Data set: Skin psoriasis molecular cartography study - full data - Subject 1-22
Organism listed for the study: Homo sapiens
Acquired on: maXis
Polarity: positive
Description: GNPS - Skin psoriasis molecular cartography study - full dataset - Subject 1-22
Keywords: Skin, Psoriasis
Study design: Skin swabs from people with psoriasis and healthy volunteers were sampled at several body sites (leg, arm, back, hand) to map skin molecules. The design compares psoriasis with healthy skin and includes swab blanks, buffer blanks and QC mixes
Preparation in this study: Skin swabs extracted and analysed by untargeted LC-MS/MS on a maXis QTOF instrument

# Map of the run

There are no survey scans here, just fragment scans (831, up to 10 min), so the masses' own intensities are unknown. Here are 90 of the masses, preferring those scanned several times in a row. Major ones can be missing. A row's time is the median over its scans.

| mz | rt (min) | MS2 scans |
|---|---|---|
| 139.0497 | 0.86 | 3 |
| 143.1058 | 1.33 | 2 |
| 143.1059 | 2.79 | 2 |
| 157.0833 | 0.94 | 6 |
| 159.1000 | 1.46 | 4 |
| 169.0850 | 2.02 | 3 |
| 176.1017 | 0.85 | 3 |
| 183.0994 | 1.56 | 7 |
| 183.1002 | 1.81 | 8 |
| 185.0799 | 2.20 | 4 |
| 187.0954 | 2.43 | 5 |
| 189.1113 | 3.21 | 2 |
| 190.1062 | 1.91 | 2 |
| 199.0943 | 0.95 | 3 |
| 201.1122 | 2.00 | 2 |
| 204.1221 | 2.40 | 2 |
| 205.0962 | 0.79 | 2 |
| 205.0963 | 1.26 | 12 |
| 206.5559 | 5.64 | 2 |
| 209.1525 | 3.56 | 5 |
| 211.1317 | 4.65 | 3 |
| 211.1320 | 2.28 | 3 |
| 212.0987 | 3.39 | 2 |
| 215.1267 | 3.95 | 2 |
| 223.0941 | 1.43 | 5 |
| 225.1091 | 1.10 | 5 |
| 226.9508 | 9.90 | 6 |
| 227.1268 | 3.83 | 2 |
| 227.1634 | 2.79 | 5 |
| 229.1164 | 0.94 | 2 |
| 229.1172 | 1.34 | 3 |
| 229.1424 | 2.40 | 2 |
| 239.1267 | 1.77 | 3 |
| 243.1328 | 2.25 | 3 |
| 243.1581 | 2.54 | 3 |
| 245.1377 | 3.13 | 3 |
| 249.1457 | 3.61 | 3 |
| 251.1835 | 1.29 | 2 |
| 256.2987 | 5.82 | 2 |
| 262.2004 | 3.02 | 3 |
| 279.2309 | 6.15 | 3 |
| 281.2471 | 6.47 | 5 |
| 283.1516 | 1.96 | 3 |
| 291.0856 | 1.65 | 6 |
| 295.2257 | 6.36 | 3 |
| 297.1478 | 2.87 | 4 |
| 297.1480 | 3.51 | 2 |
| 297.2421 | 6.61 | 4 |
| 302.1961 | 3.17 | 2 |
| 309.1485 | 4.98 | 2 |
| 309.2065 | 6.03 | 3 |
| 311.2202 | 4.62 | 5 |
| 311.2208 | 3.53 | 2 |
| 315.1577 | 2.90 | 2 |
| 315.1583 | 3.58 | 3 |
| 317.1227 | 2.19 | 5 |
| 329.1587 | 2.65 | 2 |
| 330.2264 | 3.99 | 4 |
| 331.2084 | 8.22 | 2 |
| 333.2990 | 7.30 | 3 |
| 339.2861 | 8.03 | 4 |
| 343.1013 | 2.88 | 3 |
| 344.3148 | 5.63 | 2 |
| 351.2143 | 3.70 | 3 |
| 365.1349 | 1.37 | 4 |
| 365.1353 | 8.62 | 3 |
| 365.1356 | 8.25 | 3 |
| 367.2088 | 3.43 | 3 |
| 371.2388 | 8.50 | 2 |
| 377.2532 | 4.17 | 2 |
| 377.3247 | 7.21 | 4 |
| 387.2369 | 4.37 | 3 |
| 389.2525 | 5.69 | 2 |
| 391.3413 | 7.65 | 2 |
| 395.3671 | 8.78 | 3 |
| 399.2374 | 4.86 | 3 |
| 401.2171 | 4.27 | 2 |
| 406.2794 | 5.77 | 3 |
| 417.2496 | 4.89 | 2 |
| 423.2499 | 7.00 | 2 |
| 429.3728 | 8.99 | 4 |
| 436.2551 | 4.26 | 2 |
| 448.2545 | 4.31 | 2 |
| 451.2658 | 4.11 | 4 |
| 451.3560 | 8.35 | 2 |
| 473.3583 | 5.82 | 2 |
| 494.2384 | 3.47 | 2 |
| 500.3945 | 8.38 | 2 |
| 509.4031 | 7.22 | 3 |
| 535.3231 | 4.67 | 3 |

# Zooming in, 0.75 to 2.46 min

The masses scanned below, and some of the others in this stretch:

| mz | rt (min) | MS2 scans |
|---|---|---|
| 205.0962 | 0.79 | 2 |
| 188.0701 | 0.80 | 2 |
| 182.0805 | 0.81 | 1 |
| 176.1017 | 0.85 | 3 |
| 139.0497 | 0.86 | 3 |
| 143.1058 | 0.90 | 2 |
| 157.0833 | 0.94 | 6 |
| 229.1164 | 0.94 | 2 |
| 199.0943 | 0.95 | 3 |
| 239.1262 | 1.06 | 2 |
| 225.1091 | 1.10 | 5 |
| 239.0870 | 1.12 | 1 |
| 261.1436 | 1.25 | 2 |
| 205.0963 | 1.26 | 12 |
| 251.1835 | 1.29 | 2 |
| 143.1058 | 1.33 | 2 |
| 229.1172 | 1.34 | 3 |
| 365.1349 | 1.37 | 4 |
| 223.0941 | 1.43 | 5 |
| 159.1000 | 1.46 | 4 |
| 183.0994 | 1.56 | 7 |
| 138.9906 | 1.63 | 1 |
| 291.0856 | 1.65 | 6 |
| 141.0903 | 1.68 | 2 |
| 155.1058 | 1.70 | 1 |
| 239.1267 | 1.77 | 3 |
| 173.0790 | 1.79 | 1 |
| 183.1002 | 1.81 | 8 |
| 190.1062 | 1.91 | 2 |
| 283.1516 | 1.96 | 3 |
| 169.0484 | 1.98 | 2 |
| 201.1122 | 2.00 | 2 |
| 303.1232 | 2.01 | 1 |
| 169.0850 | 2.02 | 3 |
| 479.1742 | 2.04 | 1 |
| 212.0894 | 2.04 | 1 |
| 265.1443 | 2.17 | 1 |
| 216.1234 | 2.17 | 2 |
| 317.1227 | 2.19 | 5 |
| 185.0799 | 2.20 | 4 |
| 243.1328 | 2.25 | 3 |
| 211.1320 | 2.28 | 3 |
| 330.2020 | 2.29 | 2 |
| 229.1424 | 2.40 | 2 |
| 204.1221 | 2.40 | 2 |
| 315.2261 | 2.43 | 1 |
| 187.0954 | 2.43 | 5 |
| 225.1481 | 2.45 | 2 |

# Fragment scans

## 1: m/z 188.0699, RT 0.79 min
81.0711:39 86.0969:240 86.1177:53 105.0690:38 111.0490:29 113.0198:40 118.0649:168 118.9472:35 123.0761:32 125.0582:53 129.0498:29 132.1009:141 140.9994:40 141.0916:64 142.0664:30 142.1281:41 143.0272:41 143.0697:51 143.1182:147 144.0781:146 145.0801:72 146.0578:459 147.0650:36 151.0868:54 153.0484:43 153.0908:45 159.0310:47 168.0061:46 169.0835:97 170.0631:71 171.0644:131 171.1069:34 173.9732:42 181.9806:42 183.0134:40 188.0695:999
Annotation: Neutral losses: C2H2O to 146.0578. Ion formula C11H10NO2+; adduct and structure open.

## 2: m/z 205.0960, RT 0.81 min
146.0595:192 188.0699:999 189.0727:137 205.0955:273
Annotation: Likely Tryptophan, NC(Cc1c[nH]c2ccccc12)C(=O)O (C11H12N2O2, [M+H]+). Confidence 0.84. Likely class: Indoles and derivatives.
Possible structures for C11H12N2O2 [M+H]+ (probability): 84% Tryptophan, NC(Cc1c[nH]c2ccccc12)C(=O)O; 16% not listed

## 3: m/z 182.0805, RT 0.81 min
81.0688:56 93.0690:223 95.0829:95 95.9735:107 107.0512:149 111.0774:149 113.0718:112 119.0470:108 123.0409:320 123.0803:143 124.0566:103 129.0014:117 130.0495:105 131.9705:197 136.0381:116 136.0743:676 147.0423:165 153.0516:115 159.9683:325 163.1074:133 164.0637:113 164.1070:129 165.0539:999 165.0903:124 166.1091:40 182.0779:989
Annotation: Neutral losses: NH3 to 165.0539, H2O + NH3 to 147.0423, CH2O2 to 136.0743, C2H6O to 136.0381. Small ions: 130.0495 C5H8NO3+, 123.0803 C8H11O+, 93.0690 C7H9+. Formula: undetermined. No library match.

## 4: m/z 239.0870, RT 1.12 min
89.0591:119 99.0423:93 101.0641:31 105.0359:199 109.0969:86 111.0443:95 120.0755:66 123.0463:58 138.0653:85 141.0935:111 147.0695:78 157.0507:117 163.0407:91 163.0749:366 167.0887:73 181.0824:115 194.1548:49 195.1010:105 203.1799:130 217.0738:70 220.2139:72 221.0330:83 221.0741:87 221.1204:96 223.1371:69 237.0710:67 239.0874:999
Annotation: Small ions: 111.0443 C6H7O2+, 89.0591 C4H9O2+. Commonly read as 89.0591 (polyethylene glycol unit), though other structures fit. Formula: undetermined. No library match.

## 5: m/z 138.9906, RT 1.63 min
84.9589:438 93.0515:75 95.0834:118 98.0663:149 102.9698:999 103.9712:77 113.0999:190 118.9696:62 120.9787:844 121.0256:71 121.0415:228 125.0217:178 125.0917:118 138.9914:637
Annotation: Reads as calcium adduct ion (CaCH7O5+). Confidence 0.84.

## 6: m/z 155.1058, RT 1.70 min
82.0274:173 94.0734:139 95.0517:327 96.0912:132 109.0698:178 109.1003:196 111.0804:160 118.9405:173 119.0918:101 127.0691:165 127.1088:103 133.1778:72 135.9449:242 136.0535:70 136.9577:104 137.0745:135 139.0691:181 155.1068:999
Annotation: Neutral losses: CH2O2 to 109.1003. Ion formula probably C9H15O2+. A better scan would help confirm this.

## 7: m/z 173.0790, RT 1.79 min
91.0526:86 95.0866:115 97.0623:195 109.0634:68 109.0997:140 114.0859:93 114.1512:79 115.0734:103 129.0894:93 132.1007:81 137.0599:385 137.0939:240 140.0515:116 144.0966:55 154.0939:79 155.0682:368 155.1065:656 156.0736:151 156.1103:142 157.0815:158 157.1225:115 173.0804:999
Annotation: Neutral losses: H2O to 155.0682, CO2 to 129.0894, CH2O2 + H2O to 109.0634. Formula: undetermined. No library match.

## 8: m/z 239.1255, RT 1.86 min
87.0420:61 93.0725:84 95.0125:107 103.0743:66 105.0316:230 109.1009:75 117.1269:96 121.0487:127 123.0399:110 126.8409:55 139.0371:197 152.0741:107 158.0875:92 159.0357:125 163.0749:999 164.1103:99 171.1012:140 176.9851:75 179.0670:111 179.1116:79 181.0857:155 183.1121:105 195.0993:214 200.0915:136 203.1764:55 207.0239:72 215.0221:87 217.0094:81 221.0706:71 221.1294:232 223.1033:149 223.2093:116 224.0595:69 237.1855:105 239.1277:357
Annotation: Ion formula probably C11H20NaO4+.

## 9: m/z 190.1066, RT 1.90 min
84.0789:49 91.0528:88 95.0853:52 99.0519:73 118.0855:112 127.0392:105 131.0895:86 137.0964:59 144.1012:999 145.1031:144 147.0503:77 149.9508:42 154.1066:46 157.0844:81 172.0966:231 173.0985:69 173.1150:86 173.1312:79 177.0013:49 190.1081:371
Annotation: Neutral losses: CH2O2 to 144.1012. Ion formula C8H16NO4+; adduct and structure open. Confidence 0.98. Likely class: Carboxylic acids and derivatives. A better scan would help confirm this.

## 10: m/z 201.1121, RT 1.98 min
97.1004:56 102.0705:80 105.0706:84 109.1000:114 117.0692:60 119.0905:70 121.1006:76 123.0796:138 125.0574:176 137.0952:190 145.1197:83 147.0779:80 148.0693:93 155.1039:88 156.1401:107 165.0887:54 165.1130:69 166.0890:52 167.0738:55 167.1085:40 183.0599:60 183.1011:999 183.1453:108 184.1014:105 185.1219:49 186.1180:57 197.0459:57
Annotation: Neutral losses: H2O to 183.1011, CH2O2 + H2O to 137.0952. C10H17O4+; most likely C10H16O4 as [M+H]+. No structure assigned. Confidence 0.82.

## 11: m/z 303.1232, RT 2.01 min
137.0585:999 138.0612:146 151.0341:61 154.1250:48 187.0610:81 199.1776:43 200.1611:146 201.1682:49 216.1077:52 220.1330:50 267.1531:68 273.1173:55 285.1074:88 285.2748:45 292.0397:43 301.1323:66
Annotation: C17H19O5+; most likely C17H18O5 as [M+H]+. No structure assigned. Confidence 0.79.

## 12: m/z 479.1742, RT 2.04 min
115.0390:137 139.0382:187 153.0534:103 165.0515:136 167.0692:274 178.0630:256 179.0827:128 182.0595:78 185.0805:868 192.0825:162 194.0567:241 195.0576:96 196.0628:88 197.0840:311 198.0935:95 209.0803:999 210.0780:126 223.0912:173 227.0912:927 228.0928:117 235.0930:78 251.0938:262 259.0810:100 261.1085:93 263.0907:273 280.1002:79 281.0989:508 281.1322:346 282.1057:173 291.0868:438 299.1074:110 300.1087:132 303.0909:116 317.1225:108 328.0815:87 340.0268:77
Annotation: Neutral losses: C6H10O5 to 317.1225, C6H12O6 to 299.1074. Likely Kelampayoside A, COc1cc(OC2OC(COC3OCC(O)(CO)C3O)C(O)C(O)C2O)cc(OC)c1OC or a close isomer (C20H30O13, [M+H]+). Confidence 0.84. Likely class: Organooxygen compounds.
Possible structures for C20H30O13 [M+H]+ (probability): 23% Kelampayoside A, COc1cc(OC2OC(COC3OCC(O)(CO)C3O)C(O)C(O)C2O)cc(OC)c1OC; 3% COc1cc(OC2OC(COC3OCC(O)C(O)C3O)C(O)C(O)C2O)cc(OC)c1OC; 74% not listed

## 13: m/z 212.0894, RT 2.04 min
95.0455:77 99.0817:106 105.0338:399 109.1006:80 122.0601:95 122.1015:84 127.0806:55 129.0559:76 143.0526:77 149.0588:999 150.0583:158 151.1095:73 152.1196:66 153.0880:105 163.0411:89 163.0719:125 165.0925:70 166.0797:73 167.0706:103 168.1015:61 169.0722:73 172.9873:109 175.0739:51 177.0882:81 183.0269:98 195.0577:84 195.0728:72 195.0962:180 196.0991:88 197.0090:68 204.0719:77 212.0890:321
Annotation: Ion formula C8H15NNaO4+; adduct and structure open. This ion alone may not settle the call.

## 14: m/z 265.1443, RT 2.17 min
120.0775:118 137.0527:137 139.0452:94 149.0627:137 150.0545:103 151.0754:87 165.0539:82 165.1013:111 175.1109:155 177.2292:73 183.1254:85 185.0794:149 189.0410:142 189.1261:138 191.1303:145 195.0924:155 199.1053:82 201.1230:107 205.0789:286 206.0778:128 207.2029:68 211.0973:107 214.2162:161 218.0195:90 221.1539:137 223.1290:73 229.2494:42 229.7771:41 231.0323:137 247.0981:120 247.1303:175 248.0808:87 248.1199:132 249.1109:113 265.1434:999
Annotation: Neutral losses: CO2 to 221.1539. Ion formula C15H21O4+; adduct and structure open. A better scan would help confirm this.

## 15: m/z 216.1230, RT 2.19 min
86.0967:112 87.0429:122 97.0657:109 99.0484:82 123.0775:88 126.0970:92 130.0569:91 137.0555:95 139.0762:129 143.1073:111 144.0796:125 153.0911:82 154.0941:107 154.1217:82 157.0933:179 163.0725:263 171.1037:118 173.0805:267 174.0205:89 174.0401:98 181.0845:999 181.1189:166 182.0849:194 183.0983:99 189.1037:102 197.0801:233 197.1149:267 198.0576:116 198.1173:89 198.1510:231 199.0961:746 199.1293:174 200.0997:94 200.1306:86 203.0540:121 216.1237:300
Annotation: Neutral losses: NH3 to 199.0961, H2O + NH3 to 181.0845. Ion formula C10H18NO4+; adduct and structure open.

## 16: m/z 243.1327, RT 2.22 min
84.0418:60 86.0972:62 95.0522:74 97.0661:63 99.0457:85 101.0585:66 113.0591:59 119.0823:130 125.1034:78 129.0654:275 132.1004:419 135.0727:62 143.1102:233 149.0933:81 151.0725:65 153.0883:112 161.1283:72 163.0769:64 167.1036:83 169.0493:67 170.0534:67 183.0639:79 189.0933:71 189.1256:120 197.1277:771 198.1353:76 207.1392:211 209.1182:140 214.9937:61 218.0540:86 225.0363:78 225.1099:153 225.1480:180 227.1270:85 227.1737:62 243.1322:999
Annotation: Neutral losses: CH2O2 to 197.1277. Ion formula probably C11H19N2O4+.

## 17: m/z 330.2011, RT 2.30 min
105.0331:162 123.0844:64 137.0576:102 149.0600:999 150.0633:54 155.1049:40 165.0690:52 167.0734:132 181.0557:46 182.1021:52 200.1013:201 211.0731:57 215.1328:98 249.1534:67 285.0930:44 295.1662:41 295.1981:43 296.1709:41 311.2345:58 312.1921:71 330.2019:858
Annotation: Ion formula probably C18H29NNaO3+. A better scan would help confirm this. Confidence 0.74.

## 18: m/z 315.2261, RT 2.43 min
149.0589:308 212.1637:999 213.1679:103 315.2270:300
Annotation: Formula candidates: C16H31N2O4+ 0.18. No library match.

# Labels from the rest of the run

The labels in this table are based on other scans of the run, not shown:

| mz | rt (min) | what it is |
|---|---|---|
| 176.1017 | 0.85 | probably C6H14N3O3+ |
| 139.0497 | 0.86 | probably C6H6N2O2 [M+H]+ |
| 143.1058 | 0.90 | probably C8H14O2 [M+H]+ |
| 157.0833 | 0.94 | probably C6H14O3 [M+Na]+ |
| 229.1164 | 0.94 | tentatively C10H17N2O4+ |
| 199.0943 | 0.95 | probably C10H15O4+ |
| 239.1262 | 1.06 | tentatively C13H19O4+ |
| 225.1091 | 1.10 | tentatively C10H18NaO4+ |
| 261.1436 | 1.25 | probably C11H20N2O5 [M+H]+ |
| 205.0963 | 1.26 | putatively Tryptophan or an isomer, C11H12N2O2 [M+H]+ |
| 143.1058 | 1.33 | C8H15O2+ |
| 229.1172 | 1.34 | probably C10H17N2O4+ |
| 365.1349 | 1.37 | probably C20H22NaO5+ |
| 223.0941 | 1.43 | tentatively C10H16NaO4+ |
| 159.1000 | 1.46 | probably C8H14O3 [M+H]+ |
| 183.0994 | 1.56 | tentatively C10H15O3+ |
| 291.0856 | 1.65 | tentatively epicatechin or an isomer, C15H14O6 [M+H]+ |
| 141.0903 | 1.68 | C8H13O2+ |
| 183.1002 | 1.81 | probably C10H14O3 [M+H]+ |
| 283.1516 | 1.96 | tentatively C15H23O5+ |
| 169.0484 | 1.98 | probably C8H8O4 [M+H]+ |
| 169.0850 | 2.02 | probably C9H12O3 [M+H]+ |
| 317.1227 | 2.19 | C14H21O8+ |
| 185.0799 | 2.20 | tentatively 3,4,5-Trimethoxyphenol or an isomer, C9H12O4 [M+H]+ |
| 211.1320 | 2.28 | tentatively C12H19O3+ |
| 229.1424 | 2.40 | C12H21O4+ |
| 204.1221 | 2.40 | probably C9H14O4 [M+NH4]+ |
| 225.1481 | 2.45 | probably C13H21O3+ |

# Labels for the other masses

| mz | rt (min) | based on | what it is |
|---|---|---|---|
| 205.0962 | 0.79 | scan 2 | likely Tryptophan, C11H12N2O2 [M+H]+ |
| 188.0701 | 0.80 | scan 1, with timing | probably [M+H-NH3]+ of the molecule that gives 205.0962 (likely Tryptophan) |
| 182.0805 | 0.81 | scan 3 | not assigned |
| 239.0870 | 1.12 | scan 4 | not assigned |
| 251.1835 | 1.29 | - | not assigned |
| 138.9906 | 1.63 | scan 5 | probably a calcium adduct ion |
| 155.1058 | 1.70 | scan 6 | tentatively C9H15O2+ |
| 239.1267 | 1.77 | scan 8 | tentatively C11H20NaO4+ |
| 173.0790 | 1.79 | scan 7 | not assigned |
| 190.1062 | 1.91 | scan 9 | probably C8H16NO4+ |
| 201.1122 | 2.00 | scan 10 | probably C10H16O4 [M+H]+ |
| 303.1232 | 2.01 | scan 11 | probably C17H18O5 [M+H]+ |
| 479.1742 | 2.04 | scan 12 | likely Kelampayoside A or an isomer, C20H30O13 [M+H]+ |
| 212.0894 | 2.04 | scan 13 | probably C8H15NNaO4+ |
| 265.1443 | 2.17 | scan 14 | probably C15H21O4+ |
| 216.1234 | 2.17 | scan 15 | probably C10H18NO4+ |
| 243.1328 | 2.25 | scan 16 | tentatively C11H19N2O4+ |
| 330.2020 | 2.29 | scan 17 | tentatively C18H29NNaO3+ |
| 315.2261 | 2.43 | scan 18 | not assigned |
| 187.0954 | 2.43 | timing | probably [M+H]+ of the molecule that gives 204.1221 (C9H14O4) |

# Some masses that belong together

- At 0.79 min, 2 masses probably come from one molecule, likely Tryptophan (C11H12N2O2): 205.0962 [M+H]+ and 188.0701 [M+H-NH3]+.
- At 2.40 min, 2 masses probably come from one molecule, C9H14O4: 204.1221 [M+NH4]+ and 187.0954 [M+H]+.